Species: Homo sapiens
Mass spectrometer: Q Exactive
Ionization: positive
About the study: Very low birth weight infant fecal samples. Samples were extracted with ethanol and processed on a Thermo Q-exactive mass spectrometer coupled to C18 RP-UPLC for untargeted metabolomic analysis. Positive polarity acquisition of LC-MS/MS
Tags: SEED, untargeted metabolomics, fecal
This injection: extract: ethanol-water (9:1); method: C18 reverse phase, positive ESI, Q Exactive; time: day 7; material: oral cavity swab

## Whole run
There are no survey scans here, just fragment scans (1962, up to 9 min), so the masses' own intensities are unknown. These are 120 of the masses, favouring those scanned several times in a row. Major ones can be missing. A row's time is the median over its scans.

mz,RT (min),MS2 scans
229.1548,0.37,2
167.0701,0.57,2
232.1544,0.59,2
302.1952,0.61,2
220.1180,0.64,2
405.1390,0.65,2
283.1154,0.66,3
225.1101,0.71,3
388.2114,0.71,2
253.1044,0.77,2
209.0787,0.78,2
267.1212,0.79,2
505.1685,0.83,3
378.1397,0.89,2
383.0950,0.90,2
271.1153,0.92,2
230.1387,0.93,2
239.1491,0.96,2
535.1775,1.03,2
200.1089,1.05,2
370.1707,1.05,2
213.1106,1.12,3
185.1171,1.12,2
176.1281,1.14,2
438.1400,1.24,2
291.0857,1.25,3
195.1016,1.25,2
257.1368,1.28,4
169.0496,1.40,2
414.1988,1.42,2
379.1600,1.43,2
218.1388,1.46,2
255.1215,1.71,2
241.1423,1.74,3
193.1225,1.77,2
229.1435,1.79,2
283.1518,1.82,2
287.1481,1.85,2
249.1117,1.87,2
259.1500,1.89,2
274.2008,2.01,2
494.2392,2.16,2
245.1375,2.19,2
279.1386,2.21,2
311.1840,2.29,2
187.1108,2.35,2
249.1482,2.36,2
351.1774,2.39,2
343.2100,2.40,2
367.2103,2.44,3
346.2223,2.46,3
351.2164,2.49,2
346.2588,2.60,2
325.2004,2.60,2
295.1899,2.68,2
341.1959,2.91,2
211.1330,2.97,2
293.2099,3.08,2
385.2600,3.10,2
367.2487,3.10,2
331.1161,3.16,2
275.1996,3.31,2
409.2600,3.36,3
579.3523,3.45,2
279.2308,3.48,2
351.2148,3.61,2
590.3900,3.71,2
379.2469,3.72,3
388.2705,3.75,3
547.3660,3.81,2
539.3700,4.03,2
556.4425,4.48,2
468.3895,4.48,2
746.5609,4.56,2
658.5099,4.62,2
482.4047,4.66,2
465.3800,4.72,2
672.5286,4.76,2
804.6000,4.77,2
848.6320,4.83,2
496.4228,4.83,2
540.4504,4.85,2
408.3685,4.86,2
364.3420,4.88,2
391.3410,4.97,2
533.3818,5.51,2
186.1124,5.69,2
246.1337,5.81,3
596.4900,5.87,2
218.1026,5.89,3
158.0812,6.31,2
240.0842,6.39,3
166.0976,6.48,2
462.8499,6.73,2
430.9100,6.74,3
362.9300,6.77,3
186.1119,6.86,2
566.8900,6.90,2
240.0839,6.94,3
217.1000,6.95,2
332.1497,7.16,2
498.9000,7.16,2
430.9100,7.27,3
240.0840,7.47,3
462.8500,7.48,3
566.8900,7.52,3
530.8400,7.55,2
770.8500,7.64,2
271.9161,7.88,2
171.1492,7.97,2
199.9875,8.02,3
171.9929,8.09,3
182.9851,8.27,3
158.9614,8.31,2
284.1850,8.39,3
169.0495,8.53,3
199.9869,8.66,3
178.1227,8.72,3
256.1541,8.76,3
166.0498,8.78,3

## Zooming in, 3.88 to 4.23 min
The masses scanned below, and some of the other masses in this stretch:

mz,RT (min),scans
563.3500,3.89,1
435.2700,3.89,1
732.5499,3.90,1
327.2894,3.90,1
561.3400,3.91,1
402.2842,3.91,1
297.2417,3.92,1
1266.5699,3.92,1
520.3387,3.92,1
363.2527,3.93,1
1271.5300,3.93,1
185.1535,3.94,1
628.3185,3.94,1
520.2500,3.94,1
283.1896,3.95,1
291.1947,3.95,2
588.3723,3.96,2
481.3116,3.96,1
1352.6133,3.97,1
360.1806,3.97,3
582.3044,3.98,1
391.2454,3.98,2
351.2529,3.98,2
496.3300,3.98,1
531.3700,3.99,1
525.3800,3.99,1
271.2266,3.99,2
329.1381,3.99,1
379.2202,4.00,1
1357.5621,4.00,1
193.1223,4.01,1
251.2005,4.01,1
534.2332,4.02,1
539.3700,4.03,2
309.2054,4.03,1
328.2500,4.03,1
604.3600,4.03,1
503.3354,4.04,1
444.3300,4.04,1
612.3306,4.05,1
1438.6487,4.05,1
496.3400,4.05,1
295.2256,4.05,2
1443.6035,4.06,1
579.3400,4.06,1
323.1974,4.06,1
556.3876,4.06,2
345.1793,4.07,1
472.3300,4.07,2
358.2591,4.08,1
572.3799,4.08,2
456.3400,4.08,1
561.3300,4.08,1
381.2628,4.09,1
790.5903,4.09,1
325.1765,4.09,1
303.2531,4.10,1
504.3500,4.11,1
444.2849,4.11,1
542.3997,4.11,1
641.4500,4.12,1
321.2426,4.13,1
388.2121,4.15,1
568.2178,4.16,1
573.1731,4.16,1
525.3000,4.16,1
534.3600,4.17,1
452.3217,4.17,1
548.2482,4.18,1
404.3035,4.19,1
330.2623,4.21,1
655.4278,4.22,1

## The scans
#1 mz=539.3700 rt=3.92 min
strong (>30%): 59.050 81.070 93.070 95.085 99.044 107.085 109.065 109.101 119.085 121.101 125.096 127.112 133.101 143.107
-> Small ions: 109.101 C8H13+, 107.085 C8H11+, 95.085 C7H11+, 93.070 C7H9+, 59.050 C3H7O+. Candidate ion formulas, none certain: C27H56O8P+, score 0.20; C29H51N2O7+, score 0.15; C34H51O5+, score 0.09. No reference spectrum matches. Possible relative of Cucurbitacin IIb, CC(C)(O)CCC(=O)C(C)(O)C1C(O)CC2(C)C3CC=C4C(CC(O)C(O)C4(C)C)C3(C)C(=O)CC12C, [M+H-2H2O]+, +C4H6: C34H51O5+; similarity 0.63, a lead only.

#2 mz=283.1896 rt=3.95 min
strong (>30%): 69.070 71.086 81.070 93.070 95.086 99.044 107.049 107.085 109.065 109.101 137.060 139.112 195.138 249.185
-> Ion C16H27O4+, likely [M+H]+ of C16H26O4; structure open. Estimated probability 0.83.

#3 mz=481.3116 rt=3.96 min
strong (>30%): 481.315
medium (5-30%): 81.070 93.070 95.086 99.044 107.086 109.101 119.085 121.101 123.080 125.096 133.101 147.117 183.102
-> Best ion formula, uncertain: C23H47NO7P+. The selected precursor is its M+1 isotope peak. Estimated probability 0.85.

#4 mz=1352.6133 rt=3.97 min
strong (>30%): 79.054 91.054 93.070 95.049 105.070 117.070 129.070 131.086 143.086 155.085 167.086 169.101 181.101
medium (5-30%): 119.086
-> Small ions: 143.086 C11H11+, 131.086 C10H11+, 129.070 C10H9+, 117.070 C9H9+, 91.054 C7H7+. No confident formula. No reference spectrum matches.

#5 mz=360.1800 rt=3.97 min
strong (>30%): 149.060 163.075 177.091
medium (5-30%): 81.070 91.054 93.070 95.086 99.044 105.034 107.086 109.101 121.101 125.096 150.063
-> Ion C20H26NO5+, likely [M+NH4]+ of C20H22O5; structure open. Estimated probability 0.86.
Possible structures for C20H22O5 [M+NH4]+ (probability):
Di(propylene glycol) dibenzoate, CC(COCC(C)OC(=O)c1ccccc1)OC(=O)c1ccccc1, p=0.05
O=C(CCc1ccccc1)OCCOCCOC(=O)c1ccccc1 (in silico), p=0.05
not listed, p=0.90

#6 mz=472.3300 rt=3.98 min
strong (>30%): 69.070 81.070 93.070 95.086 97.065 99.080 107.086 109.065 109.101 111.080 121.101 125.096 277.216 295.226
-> Small ions: 109.101 C8H13+, 107.086 C8H11+, 95.086 C7H11+, 93.070 C7H9+, 81.070 C6H9+. No confident formula. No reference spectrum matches.

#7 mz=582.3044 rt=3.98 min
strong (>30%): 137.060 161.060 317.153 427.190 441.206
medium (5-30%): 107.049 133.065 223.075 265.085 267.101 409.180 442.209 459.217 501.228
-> Ion C33H44NO8+, likely [M+NH4]+ of C33H40O8; structure open. Estimated probability 0.92.

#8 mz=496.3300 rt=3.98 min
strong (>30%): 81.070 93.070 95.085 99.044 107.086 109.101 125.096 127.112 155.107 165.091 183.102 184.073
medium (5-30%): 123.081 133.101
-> Small ions: 109.101 C8H13+, 107.086 C8H11+, 95.085 C7H11+, 93.070 C7H9+, 81.070 C6H9+. Candidate ion formulas, none certain: C24H50NO7S+, score 0.15. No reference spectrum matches.

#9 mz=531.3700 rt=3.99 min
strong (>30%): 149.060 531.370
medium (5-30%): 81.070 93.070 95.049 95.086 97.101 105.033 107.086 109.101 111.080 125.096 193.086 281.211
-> Small ions: 109.101 C8H13+, 107.086 C8H11+, 95.086 C7H11+, 93.070 C7H9+, 81.070 C6H9+. Candidate ion formulas, none certain: C32H51O6+, score 0.27. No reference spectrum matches.

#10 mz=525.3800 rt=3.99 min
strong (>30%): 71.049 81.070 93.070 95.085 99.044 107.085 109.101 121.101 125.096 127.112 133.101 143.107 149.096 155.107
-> Ion C30H53O7+, likely [M+H]+ of C30H52O7; structure open. Estimated probability 0.91. Likely class: Prenol lipids.

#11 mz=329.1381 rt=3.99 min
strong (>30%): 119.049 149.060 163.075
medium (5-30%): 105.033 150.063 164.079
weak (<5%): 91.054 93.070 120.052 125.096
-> [M+H]+ of C19H20O5; best candidate, uncertain: 2-(2-benzoyloxyethoxy)ethyl 4-methylbenzoate, Cc1ccc(C(=O)OCCOCCOC(=O)c2ccccc2)cc1. Estimated probability 0.62.
Possible structures for C19H20O5 [M+H]+ (probability):
2-(2-benzoyloxyethoxy)ethyl 4-methylbenzoate, Cc1ccc(C(=O)OCCOCCOC(=O)c2ccccc2)cc1, p=0.62
not listed, p=0.38

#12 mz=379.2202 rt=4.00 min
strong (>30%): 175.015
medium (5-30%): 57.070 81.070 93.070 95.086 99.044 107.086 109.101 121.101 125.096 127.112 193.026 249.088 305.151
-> Small ions: 109.101 C8H13+, 107.086 C8H11+, 95.086 C7H11+, 93.070 C7H9+, 81.070 C6H9+. No confident formula. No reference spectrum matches.

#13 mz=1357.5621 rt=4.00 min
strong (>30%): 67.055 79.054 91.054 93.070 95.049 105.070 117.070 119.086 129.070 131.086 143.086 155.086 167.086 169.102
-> Small ions: 143.086 C11H11+, 131.086 C10H11+, 129.070 C10H9+, 117.070 C9H9+, 91.054 C7H7+. No confident formula. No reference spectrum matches.

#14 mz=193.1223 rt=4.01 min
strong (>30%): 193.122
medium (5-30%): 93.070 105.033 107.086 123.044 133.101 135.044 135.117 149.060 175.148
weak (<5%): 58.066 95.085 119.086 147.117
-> Neutral losses: CH2O2 to 147.117. Ion C12H17O2+, likely [M+H]+ of C12H16O2; structure open. Estimated probability 0.80.

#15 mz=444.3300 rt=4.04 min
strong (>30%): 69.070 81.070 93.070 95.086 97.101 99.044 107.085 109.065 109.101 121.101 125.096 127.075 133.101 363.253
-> Best ion formula, uncertain: C24H46NO6+. Estimated probability 0.60.

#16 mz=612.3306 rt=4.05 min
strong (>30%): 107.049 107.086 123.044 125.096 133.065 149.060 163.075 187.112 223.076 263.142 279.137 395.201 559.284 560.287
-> Ion C38H46NO6+, likely [M+NH4]+ of C38H42O6; structure open. Estimated probability 0.92.

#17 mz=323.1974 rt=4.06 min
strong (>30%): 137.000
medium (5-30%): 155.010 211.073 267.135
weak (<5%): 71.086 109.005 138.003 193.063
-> [M+H]+ of C15H31O5P, probably butyl 3-dibutoxyphosphorylpropanoate, CCCCOC(=O)CCP(=O)(OCCCC)OCCCC. Estimated probability 0.73. Likely class: Organic phosphonic acids and derivatives.
Possible structures for C15H31O5P [M+H]+ (probability):
butyl 3-dibutoxyphosphorylpropanoate, CCCCOC(=O)CCP(=O)(OCCCC)OCCCC, p=0.73
not listed, p=0.27

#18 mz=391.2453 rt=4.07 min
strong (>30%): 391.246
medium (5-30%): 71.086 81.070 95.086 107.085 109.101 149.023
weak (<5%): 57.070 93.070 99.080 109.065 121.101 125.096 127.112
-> Ion C21H36NaO5+, likely [M+Na]+ of C21H36O5; structure open. Estimated probability 0.78.

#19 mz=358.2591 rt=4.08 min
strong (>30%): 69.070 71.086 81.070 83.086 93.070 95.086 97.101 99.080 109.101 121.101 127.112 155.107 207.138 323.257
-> Best ion formula, uncertain: C19H36NO5+. This scan alone may not settle the call. Estimated probability 0.81.

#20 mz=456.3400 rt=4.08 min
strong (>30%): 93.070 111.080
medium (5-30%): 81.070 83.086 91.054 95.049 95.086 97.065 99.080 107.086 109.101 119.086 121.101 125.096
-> Best ion formula, uncertain: C24H46N3O5+. This spectrum alone may not be enough to confirm it. Estimated probability 0.52.

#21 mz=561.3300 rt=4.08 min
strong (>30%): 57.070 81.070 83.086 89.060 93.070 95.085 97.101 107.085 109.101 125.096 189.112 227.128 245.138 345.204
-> Small ions: 107.085 C8H11+, 97.101 C7H13+, 95.085 C7H11+, 89.060 C4H9O2+, 81.070 C6H9+. No confident formula. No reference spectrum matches.

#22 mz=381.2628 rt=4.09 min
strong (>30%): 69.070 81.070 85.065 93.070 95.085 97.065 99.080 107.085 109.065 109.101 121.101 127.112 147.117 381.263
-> The ion is C22H37O5+. Estimated probability 0.99.

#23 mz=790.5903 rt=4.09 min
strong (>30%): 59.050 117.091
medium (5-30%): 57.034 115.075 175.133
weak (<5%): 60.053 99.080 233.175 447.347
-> [M+NH4]+ of C39H80O14, probably CC(O)COC(C)COC(C)COC(C)COC(C)COC(C)COC(C)COC(C)COC(C)COC(C)COC(C)COC(C)COC(C)CO. Estimated probability 0.77. Likely class: Organooxygen compounds.
Possible structures for C39H80O14 [M+NH4]+ (probability):
CC(O)COC(C)COC(C)COC(C)COC(C)COC(C)COC(C)COC(C)COC(C)COC(C)COC(C)COC(C)COC(C)CO, p=0.77
not listed, p=0.23

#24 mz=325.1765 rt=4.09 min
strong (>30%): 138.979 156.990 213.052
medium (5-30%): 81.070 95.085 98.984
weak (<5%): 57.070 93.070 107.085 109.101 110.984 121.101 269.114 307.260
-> Ion C14H30O6P+, likely [M+H]+ of C14H29O6P; structure open. Estimated probability 0.88. Likely class: Organic phosphonic acids and derivatives.

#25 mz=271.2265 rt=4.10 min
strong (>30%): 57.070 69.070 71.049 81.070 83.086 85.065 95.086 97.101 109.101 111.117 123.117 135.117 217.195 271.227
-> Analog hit: FA 16:1 | [M+H]+ | delta +15.9949 | +O. (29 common, 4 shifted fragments) So [M+H]+ of C16H30O3. Probably an extra oxygen (hydroxylated or oxidized form); the site is not known. The link is tentative.

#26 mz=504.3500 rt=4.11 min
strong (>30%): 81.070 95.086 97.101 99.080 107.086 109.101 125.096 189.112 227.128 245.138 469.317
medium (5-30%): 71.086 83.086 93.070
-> Best ion formula, uncertain: C26H50NO8+.

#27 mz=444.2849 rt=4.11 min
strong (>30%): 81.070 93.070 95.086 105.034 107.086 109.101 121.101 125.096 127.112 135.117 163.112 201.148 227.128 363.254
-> Small ions: 109.101 C8H13+, 107.086 C8H11+, 95.086 C7H11+, 93.070 C7H9+, 81.070 C6H9+. Candidate ion formulas, none certain: C25H38N3O4+, score 0.17. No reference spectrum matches.

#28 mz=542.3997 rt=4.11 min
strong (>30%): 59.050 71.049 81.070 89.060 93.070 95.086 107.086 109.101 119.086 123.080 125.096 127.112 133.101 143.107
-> Small ions: 109.101 C8H13+, 107.086 C8H11+, 95.086 C7H11+, 93.070 C7H9+, 81.070 C6H9+. No confident formula. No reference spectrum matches.

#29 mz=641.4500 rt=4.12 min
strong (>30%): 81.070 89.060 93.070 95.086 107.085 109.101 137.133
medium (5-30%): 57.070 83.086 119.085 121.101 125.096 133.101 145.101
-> Small ions: 137.133 C10H17+, 109.101 C8H13+, 107.085 C8H11+, 95.086 C7H11+, 81.070 C6H9+. Candidate ion formulas, none certain: C32H65O12+, score 0.16. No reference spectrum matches.

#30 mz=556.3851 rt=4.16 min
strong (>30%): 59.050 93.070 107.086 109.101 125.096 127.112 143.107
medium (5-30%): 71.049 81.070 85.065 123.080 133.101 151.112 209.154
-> Best ion formula, uncertain: C30H54NO8+. Another ion of the same compound would help confirm this. Estimated probability 0.60.

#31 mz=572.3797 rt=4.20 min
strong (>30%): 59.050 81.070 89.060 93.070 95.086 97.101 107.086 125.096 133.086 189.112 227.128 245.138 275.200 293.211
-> Small ions: 107.086 C8H11+, 97.101 C7H13+, 93.070 C7H9+, 89.060 C4H9O2+, 59.050 C3H7O+. Candidate ion formulas, none certain: C30H54NO9+, score 0.42. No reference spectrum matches.

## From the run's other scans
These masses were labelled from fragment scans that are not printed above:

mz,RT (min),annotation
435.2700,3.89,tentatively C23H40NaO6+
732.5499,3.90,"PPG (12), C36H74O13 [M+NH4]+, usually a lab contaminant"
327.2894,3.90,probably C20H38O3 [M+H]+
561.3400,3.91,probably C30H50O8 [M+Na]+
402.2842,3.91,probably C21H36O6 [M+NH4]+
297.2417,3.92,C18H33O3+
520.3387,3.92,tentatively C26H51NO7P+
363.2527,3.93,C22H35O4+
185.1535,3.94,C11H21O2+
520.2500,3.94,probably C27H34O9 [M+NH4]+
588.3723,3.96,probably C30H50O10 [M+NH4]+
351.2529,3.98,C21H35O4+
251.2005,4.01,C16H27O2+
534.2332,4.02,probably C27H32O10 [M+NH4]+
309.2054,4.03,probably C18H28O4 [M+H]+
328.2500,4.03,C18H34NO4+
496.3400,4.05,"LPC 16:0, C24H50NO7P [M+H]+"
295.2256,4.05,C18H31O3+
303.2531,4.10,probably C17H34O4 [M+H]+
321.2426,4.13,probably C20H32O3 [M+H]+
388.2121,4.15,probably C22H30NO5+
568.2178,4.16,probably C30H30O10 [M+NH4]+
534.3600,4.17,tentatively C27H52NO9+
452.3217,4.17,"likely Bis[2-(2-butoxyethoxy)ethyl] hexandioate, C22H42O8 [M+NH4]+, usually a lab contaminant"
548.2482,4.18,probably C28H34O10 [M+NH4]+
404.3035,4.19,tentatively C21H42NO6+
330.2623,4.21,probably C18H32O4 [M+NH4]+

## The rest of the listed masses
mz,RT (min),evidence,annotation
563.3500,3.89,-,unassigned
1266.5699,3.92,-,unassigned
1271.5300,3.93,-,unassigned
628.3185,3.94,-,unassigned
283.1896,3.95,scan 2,probably C16H26O4 [M+H]+
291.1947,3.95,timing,probably [M+H-H2O]+ of the molecule that gives 309.2054 (C18H28O4)
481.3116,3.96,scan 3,perhaps an isotope peak of C23H47NO7P+
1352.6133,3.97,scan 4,unassigned
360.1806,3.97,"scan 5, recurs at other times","probably C20H22O5 [M+NH4]+ (perhaps background, or a peak's tail)"
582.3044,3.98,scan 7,probably C33H40O8 [M+NH4]+
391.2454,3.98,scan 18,probably C21H36O5 [M+Na]+
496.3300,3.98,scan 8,unassigned
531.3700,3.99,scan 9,unassigned
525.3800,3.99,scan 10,probably C30H52O7 [M+H]+
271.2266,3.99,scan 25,probably C16H30O3 [M+H]+
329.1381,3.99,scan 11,"tentatively 2-(2-benzoyloxyethoxy)ethyl 4-methylbenzoate, C19H20O5 [M+H]+, usually a lab contaminant"
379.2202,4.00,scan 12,unassigned
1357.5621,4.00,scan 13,unassigned
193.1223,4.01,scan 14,probably C12H16O2 [M+H]+
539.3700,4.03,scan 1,unassigned
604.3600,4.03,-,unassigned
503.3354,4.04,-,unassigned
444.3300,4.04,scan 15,tentatively C24H46NO6+
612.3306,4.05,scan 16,probably C38H42O6 [M+NH4]+
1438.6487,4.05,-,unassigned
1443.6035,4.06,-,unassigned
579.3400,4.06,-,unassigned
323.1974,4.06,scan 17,"likely butyl 3-dibutoxyphosphorylpropanoate, C15H31O5P [M+H]+, usually a lab contaminant"
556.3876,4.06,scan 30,tentatively C30H54NO8+
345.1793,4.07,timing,"probably [M+Na]+ of the molecule that gives 323.1974 (likely butyl 3-dibutoxyphosphorylpropanoate), usually a lab contaminant"
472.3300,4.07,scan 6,unassigned
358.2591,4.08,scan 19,tentatively C19H36NO5+
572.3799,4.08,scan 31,unassigned
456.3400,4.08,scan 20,tentatively C24H46N3O5+
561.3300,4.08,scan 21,unassigned
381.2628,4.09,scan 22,C22H37O5+
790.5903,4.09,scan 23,"likely CC(O)COC(C)COC(C)COC(C)COC(C)COC(C)COC(C)COC(C)COC(C)COC(C)COC(C)COC(C)COC(C)CO, C39H80O14 [M+NH4]+, usually a lab contaminant"
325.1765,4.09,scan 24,probably C14H29O6P [M+H]+
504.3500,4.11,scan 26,tentatively C26H50NO8+
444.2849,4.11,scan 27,unassigned
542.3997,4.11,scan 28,unassigned
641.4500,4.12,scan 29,unassigned
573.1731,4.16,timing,probably [M+Na]+ of the molecule that gives 568.2178 (C30H30O10)
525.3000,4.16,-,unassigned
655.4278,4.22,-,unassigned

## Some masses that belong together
- At 4.03 min, 2 masses probably come from one molecule, C18H28O4: 309.2054 [M+H]+ and 291.1947 [M+H-H2O]+.
- At 4.06 min, 2 masses probably come from one molecule, likely butyl 3-dibutoxyphosphorylpropanoate (C15H31O5P), usually a lab contaminant: 323.1974 [M+H]+ and 345.1793 [M+Na]+.
- At 4.16 min, 2 masses probably come from one molecule, C30H30O10: 568.2178 [M+NH4]+ and 573.1731 [M+Na]+.